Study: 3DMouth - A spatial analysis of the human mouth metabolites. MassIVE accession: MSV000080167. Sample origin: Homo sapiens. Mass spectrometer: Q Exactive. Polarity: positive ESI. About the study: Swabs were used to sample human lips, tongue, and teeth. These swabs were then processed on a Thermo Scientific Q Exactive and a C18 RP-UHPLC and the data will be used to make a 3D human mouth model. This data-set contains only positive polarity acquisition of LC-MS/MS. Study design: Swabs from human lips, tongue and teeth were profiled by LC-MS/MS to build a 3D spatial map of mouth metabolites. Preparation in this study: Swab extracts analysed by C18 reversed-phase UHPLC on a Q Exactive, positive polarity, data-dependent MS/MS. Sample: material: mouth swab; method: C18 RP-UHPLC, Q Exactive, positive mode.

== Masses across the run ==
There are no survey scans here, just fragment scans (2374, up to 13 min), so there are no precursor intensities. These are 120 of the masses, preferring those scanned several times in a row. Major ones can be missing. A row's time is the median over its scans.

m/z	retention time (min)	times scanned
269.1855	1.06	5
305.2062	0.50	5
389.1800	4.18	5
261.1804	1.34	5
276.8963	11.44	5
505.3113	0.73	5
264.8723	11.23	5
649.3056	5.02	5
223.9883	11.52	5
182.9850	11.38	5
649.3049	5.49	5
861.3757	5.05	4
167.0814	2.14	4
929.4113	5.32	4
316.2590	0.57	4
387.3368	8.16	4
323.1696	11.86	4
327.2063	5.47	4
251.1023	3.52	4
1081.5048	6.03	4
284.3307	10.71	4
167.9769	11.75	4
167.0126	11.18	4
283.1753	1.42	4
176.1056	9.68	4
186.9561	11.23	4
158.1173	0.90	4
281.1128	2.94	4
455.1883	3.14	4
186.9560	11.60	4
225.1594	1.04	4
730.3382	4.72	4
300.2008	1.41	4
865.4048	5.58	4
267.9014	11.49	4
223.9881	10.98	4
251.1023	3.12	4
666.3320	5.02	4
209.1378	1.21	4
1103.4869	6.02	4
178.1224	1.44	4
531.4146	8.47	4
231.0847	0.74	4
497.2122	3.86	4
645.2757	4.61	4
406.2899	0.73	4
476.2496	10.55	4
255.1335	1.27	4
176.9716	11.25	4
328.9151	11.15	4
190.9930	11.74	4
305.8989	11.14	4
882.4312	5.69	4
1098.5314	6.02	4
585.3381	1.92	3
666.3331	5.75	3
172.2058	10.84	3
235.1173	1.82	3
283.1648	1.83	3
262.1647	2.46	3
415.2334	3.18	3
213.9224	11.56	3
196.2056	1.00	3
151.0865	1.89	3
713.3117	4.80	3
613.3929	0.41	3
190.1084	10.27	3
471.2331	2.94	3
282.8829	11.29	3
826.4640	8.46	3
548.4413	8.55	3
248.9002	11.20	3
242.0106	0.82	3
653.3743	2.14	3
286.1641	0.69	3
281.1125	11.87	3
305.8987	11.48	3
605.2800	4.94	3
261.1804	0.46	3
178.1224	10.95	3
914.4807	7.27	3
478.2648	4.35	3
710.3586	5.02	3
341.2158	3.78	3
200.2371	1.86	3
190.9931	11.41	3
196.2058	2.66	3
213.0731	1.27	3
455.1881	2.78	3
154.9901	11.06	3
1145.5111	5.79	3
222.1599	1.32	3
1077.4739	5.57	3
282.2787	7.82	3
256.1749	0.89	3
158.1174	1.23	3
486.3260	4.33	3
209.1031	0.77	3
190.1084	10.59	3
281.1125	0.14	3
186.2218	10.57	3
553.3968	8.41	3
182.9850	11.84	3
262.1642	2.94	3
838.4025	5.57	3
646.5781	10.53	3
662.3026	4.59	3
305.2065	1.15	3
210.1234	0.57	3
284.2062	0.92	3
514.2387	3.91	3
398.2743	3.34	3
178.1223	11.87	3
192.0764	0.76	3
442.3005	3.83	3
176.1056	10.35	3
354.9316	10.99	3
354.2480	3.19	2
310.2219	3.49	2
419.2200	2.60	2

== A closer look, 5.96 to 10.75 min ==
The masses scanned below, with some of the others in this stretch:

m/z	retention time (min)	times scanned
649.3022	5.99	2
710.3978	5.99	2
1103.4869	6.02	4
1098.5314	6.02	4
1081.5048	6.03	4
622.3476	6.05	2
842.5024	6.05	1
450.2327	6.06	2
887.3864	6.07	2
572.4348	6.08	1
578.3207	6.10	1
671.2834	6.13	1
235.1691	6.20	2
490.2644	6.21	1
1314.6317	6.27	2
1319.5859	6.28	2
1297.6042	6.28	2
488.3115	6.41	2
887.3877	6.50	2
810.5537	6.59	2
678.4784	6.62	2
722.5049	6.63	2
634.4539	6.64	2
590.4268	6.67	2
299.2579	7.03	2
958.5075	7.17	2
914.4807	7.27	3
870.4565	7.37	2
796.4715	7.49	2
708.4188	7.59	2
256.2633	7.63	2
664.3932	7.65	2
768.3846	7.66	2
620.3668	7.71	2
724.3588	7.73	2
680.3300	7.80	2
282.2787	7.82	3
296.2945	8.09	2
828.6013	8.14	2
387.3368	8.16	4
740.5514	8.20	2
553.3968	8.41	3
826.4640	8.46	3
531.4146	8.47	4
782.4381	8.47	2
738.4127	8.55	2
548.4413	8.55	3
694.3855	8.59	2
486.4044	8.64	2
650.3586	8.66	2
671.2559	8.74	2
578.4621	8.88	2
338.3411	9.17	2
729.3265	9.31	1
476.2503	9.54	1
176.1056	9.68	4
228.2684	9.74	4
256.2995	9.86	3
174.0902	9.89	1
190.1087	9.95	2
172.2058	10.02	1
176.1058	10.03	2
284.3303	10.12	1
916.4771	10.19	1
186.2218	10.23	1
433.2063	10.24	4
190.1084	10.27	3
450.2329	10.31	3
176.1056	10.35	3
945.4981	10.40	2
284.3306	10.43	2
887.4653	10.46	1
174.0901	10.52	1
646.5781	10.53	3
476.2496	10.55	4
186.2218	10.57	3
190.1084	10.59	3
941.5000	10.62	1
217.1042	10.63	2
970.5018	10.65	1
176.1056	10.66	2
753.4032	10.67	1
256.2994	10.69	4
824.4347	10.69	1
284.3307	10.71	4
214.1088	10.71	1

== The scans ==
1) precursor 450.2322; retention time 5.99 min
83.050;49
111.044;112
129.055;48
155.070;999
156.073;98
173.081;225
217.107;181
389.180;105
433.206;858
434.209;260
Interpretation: [M+NH4]+ of C20H32O10, probably 1,4,7,14,17,20-hexaoxacyclohexacosane-8,13,21,26-tetrone, O=C1CCCCC(=O)OCCOCCOC(=O)CCCCC(=O)OCCOCCO1.
Annotated peaks: 83.050 = C5H7O+ | 111.044 = C6H7O2+ | 129.055 = C6H9O3+ | 173.081 = C8H13O4+ | 217.107 = C10H17O5+ | 389.180 = C18H29O9+ | 433.206 = C20H33O10+
Chance of each structure for C20H32O10 [M+NH4]+: 1,4,7,14,17,20-hexaoxacyclohexacosane-8,13,21,26-tetrone, O=C1CCCCC(=O)OCCOCCOC(=O)CCCCC(=O)OCCOCCO1, p=0.74 | other, p=0.26

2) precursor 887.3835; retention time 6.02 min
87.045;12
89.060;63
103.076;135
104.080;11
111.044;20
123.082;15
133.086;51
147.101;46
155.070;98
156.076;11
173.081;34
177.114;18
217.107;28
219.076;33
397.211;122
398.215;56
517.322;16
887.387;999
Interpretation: Ion C40H64NaO20+, likely [M+Na]+ of C40H64O20; structure open. Another ion of the same compound would help confirm this.
Annotated peaks: 87.045 = C4H7O2+ | 89.060 = C4H9O2+ | 103.076 = C5H11O2+ | 111.044 = C6H7O2+ | 123.082 = C8H11O+ | 133.086 = C6H13O3+ | 147.101 = C7H15O3+ | 177.114 = C8H17O4+ | 219.076 = C14H12NaO+ | 887.387 = C40H64NaO20+ precursor

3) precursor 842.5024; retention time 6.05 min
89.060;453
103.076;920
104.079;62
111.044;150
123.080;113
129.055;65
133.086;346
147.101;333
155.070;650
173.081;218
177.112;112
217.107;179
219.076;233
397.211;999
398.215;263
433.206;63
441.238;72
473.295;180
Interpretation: Small ions: 89.060 C4H9O2+. Commonly read as 89.060 (polyethylene glycol unit), though other structures fit.

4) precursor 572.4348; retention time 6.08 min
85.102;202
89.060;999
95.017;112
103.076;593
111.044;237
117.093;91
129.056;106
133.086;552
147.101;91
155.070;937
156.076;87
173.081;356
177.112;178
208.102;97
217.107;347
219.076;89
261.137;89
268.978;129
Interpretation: Ion C28H62NO10+, likely [M+NH4]+ of C28H58O10; structure open. This scan alone may not settle the call.
Annotated peaks: 85.102 = C6H13+ | 89.060 = C4H9O2+ | 103.076 = C5H11O2+ | 111.044 = C6H7O2+ | 117.093 = C6H13O2+ | 129.056 = C6H9O3+ | 133.086 = C6H13O3+ | 147.101 = C7H15O3+ | 173.081 = C8H13O4+ | 177.112 = C8H17O4+ | 217.107 = C10H17O5+
Chance of each structure for C28H58O10 [M+NH4]+: CCCCCCCCCCOCCOCCOCCOCCOCCOCCOCCOCCOCCO, p=0.49 | CC(C)CCCCCCCOCCOCCOCCOCCOCCOCCOCCOCCOCCO, p=0.03 | other, p=0.48

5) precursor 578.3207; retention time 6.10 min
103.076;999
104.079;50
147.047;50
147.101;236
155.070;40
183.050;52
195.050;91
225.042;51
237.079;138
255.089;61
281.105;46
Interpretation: Tentative formulas, best first: C24H52NO12S+, score 0.08.

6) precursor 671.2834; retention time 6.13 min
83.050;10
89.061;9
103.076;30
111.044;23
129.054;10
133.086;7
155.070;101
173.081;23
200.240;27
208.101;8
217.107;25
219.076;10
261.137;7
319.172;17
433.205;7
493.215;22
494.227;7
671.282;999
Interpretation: Ion C30H48NaO15+, likely [M+Na]+ of C30H48O15; structure open. Likely class: Carboxylic acids and derivatives. Another ion of the same compound would help confirm this.
Annotated peaks: 83.050 = C5H7O+ | 89.061 = C4H9O2+ | 103.076 = C5H11O2+ | 111.044 = C6H7O2+ | 133.086 = C6H13O3+ | 493.215 = C18H37O15+ | 671.282 = C30H48NaO15+ precursor

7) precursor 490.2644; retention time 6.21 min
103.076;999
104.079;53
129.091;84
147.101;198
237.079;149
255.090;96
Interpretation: Tentative formulas, best first: C27H40NO5S+, score 0.10.

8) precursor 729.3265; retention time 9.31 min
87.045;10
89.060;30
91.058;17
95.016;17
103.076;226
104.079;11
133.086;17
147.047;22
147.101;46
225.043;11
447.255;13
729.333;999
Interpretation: Small ions: 89.060 C4H9O2+.

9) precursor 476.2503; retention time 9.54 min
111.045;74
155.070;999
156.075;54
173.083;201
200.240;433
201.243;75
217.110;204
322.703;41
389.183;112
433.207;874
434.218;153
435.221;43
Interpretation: Tentative formulas, best first: C22H38NO10+, score 0.40.

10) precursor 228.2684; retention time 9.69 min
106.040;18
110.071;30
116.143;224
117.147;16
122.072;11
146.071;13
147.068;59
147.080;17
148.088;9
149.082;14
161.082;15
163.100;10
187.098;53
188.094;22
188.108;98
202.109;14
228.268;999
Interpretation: The ion is C15H34N+.

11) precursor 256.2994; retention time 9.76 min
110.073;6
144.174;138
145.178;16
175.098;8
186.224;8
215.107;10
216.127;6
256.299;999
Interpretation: The ion is C17H38N+. Likely class: Organonitrogen compounds. This scan alone may not settle the call.
Annotated peaks: 144.174 = C9H22N+ | 186.224 = C12H28N+ | 256.299 = C17H38N+ precursor

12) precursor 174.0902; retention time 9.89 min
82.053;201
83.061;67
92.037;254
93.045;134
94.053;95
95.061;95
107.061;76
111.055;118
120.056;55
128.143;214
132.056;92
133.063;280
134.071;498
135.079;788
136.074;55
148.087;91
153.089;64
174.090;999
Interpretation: Tentative formulas, best first: C11H12NO+, score 0.72. Top candidate: [M+H]+ of C11H11NO. If C11H12NO+: assigned ions: 135.079 C9H11O+, 133.063 C9H9O+.

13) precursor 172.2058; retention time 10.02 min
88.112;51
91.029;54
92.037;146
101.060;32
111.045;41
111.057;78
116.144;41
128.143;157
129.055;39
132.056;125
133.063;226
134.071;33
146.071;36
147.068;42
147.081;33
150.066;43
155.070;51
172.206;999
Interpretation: Tentative composition C11H26N+. The call may need more than this one scan.

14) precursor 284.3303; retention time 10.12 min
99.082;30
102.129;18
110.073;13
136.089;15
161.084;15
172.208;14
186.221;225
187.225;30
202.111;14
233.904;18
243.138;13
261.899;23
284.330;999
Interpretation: Tentative composition C19H42N+. This scan alone may not settle the call.
Annotated peaks: 102.129 = C6H16N+ | 172.208 = C11H26N+ | 186.221 = C12H28N+ | 284.330 = C19H42N+ precursor

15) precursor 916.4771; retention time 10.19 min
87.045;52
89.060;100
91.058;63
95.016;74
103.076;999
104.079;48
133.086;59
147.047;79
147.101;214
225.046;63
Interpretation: Small ions: 89.060 C4H9O2+, 87.045 C4H7O2+.

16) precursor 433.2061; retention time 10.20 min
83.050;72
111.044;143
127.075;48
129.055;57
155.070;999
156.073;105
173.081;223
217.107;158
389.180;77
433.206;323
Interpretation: [M+H]+ of C20H32O10; best candidate, uncertain: 1,4,7,14,17,20-hexaoxacyclohexacosane-8,13,21,26-tetrone, O=C1CCCCC(=O)OCCOCCOC(=O)CCCCC(=O)OCCOCCO1. Likely class: Carboxylic acids and derivatives.
Annotated peaks: 83.050 = C5H7O+ | 111.044 = C6H7O2+ | 127.075 = C7H11O2+ | 129.055 = C6H9O3+ | 173.081 = C8H13O4+ | 217.107 = C10H17O5+ | 389.180 = C18H29O9+ | 433.206 = C20H33O10+ precursor
Chance of each structure for C20H32O10 [M+H]+: 1,4,7,14,17,20-hexaoxacyclohexacosane-8,13,21,26-tetrone, O=C1CCCCC(=O)OCCOCCOC(=O)CCCCC(=O)OCCOCCO1, p=0.67 | other, p=0.33

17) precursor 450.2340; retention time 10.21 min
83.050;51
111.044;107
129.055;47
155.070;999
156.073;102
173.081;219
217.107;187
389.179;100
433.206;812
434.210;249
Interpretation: [M+NH4]+ of C20H32O10, probably 1,4,7,14,17,20-hexaoxacyclohexacosane-8,13,21,26-tetrone, O=C1CCCCC(=O)OCCOCCOC(=O)CCCCC(=O)OCCOCCO1.
Annotated peaks: 83.050 = C5H7O+ | 111.044 = C6H7O2+ | 129.055 = C6H9O3+ | 173.081 = C8H13O4+ | 217.107 = C10H17O5+ | 389.179 = C18H29O9+ | 433.206 = C20H33O10+
Chance of each structure for C20H32O10 [M+NH4]+: 1,4,7,14,17,20-hexaoxacyclohexacosane-8,13,21,26-tetrone, O=C1CCCCC(=O)OCCOCCOC(=O)CCCCC(=O)OCCOCCO1, p=0.74 | other, p=0.26

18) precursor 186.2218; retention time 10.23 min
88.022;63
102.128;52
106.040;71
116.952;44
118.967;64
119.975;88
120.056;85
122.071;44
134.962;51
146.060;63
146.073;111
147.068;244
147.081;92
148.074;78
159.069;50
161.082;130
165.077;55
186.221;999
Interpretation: Tentative composition C12H28N+. May be an in-source fragment.

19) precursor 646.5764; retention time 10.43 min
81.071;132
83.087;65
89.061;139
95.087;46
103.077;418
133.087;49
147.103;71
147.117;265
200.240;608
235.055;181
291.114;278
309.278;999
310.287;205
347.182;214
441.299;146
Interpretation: Tentative composition C41H76NO4+.
Annotated peaks: 81.071 = C6H9+ | 83.087 = C6H11+ | 95.087 = C7H11+ | 103.077 = C5H11O2+ | 147.103 = C7H15O3+ | 147.117 = C11H15+ | 309.278 = C20H37O2+

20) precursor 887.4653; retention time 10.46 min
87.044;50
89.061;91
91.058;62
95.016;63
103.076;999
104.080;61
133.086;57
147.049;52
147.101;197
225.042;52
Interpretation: Small ions: 89.061 C4H9O2+, 87.044 C4H7O2+.

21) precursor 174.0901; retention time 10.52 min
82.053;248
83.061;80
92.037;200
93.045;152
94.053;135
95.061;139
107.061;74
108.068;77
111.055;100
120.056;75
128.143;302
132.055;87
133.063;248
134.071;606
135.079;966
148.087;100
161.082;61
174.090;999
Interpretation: Unassigned.

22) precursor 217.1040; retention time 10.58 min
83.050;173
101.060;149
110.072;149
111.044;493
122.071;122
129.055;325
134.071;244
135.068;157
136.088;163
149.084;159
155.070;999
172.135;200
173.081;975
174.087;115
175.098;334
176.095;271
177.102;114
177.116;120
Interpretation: Tentative formulas, best first: C9H14N4NaO+, score 0.17. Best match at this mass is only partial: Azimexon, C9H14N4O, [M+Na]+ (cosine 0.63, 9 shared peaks).

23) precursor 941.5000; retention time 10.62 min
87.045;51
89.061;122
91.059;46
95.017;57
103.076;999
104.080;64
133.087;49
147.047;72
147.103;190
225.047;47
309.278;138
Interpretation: Small ions: 89.061 C4H9O2+, 87.045 C4H7O2+.

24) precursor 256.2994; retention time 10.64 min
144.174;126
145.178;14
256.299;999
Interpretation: The ion is C17H38N+.
Annotated peaks: 144.174 = C9H22N+ | 256.299 = C17H38N+ precursor

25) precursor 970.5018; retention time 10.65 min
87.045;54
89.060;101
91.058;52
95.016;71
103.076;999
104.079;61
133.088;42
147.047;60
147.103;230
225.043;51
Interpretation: Small ions: 89.060 C4H9O2+, 87.045 C4H7O2+.

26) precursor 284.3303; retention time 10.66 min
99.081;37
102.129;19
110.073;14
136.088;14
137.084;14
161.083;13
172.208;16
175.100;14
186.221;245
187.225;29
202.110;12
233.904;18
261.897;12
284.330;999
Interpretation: Tentative composition C19H42N+. This scan alone may not settle the call.
Annotated peaks: 102.129 = C6H16N+ | 172.208 = C11H26N+ | 186.221 = C12H28N+ | 284.330 = C19H42N+ precursor

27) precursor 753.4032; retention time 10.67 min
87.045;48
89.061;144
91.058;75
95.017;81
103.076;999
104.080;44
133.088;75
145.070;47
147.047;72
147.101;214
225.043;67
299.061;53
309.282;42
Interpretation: Small ions: 89.061 C4H9O2+.

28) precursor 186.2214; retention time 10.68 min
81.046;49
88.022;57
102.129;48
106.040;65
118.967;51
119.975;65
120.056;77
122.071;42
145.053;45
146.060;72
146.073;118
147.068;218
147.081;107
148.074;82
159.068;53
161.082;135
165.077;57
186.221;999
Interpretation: Tentative composition C12H28N+. May be an in-source fragment.

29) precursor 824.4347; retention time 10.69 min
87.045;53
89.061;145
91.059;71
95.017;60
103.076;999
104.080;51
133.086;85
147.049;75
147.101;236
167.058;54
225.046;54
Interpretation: Small ions: 89.061 C4H9O2+, 87.045 C4H7O2+.

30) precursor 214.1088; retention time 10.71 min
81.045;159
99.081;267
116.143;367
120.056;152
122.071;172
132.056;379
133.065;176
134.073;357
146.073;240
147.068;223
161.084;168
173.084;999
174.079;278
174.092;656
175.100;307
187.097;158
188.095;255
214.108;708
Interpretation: The ion is C11H12N5+. This scan alone may not settle the call.
Annotated peaks: 81.045 = C4H5N2+ | 120.056 = C6H6N3+ | 122.071 = C6H8N3+ | 132.056 = C7H6N3+ | 134.073 = C7H8N3+ | 146.073 = C8H8N3+ | 147.068 = C7H7N4+ | 161.084 = C8H9N4+ | 173.084 = C9H9N4+ | 174.079 = C8H8N5+ | 175.100 = C9H11N4+ | 187.097 = C10H11N4+ | 188.095 = C9H10N5+ | 214.108 = C11H12N5+ precursor

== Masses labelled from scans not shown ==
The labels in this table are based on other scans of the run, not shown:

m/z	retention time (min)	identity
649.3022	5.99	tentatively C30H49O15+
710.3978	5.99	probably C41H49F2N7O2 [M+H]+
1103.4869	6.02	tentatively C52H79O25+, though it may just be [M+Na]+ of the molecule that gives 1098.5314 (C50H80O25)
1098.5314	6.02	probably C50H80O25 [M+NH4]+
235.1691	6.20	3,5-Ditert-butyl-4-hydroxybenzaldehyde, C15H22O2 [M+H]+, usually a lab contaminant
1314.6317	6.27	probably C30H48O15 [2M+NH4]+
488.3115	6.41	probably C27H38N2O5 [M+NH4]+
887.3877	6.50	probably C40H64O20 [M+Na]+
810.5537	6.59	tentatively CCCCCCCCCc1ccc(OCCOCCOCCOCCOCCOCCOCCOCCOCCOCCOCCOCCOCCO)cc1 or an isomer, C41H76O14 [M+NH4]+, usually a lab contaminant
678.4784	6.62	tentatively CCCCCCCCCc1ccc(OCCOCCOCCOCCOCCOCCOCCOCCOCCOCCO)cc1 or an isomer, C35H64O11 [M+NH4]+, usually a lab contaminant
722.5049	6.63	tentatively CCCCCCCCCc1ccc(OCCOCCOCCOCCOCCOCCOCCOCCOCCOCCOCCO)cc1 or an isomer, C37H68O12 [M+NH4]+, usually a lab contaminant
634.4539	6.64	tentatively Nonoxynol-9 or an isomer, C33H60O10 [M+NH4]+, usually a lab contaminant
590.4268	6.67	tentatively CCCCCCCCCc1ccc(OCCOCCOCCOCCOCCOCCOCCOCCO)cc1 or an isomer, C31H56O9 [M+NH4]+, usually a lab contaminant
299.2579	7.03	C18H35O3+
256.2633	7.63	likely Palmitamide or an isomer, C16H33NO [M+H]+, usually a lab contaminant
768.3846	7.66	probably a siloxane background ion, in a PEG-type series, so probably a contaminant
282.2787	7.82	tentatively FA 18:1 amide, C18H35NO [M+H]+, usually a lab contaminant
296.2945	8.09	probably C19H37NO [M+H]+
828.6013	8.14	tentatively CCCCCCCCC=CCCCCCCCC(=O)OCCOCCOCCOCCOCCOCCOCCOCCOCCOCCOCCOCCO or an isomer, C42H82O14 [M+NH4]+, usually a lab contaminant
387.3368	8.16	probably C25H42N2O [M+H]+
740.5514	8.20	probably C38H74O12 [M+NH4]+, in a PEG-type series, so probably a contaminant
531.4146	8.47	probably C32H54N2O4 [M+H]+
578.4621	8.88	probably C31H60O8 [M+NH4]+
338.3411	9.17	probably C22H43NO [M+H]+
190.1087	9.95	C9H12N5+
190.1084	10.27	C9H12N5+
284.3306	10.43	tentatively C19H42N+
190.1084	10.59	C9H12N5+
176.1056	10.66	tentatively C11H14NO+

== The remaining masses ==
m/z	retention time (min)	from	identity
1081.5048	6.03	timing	probably [M+H]+ of the molecule that gives 1098.5314 (C50H80O25)
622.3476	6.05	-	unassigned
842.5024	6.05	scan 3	unassigned
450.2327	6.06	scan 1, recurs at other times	likely 1,4,7,14,17,20-hexaoxacyclohexacosane-8,13,21,26-tetrone, C20H32O10 [M+NH4]+, usually a lab contaminant (perhaps background, or a peak's tail)
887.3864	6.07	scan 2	probably C40H64O20 [M+Na]+
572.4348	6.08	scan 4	probably C28H58O10 [M+NH4]+
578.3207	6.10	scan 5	unassigned
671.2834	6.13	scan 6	probably C30H48O15 [M+Na]+
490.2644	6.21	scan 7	unassigned
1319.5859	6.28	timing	probably [2M+Na]+ of the molecule that gives 1314.6317 (C30H48O15)
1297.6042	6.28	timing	probably [2M+H]+ of the molecule that gives 1314.6317 (C30H48O15)
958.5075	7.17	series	likely a PEG-type polymer or detergent, one of a series 44.026 Da apart in neutral mass
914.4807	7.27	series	likely a PEG-type polymer or detergent, one of a series 44.026 Da apart in neutral mass
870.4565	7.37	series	likely a PEG-type polymer or detergent, one of a series 44.026 Da apart in neutral mass
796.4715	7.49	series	likely a PEG-type polymer or detergent, one of a series 44.026 Da apart in neutral mass
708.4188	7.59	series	likely a PEG-type polymer or detergent, one of a series 44.026 Da apart in neutral mass
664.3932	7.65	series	likely a PEG-type polymer or detergent, one of a series 44.026 Da apart in neutral mass
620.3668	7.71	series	likely a PEG-type polymer or detergent, one of a series 44.026 Da apart in neutral mass
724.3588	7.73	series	likely a PEG-type polymer or detergent, one of a series 44.026 Da apart in neutral mass
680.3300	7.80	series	likely a PEG-type polymer or detergent, one of a series 44.026 Da apart in neutral mass
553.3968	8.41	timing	probably [M+Na]+ of the molecule that gives 531.4146 (C32H54N2O4)
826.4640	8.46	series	likely a PEG-type polymer or detergent, one of a series 44.026 Da apart in neutral mass
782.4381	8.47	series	likely a PEG-type polymer or detergent, one of a series 44.026 Da apart in neutral mass
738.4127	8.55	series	likely a PEG-type polymer or detergent, one of a series 44.026 Da apart in neutral mass
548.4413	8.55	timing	probably [M+NH4]+ of the molecule that gives 531.4146 (C32H54N2O4)
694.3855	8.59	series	likely a PEG-type polymer or detergent, one of a series 44.026 Da apart in neutral mass
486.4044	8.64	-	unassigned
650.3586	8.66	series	likely a PEG-type polymer or detergent, one of a series 44.026 Da apart in neutral mass
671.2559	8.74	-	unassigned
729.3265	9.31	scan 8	unassigned
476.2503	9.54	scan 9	unassigned
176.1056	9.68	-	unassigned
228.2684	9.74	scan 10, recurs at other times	probably C15H34N+ (perhaps background, or a peak's tail)
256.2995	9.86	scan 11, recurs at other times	probably C17H38N+ (perhaps background, or a peak's tail)
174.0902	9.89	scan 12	unassigned
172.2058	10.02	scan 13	tentatively C11H26N+
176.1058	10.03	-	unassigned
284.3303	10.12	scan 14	tentatively C19H42N+
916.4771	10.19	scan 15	unassigned
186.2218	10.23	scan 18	tentatively C12H28N+
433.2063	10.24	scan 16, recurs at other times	tentatively 1,4,7,14,17,20-hexaoxacyclohexacosane-8,13,21,26-tetrone, C20H32O10 [M+H]+, usually a lab contaminant (perhaps background, or a peak's tail)
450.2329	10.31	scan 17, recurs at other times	likely 1,4,7,14,17,20-hexaoxacyclohexacosane-8,13,21,26-tetrone, C20H32O10 [M+NH4]+, usually a lab contaminant (perhaps background, or a peak's tail)
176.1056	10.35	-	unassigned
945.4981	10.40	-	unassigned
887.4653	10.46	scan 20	unassigned
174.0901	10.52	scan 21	unassigned
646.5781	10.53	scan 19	tentatively C41H76NO4+
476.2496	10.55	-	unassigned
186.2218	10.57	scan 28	tentatively C12H28N+
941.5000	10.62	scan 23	unassigned
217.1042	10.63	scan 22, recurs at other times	unassigned (perhaps background, or a peak's tail)
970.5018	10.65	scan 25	unassigned
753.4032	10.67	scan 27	unassigned
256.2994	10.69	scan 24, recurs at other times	C17H38N+ (perhaps background, or a peak's tail)
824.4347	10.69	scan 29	unassigned
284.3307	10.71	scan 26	tentatively C19H42N+
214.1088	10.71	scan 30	probably C11H12N5+

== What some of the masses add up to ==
- At 6.02 min, 2 masses probably come from one molecule, C50H80O25: 1098.5314 [M+NH4]+ and 1081.5048 [M+H]+.
- At 6.27 min, 3 masses probably come from one molecule, C30H48O15: 1314.6317 [2M+NH4]+, 1297.6042 [2M+H]+ and 1319.5859 [2M+Na]+.
- At 8.47 min, 3 masses probably come from one molecule, C32H54N2O4: 531.4146 [M+H]+, 553.3968 [M+Na]+ and 548.4413 [M+NH4]+.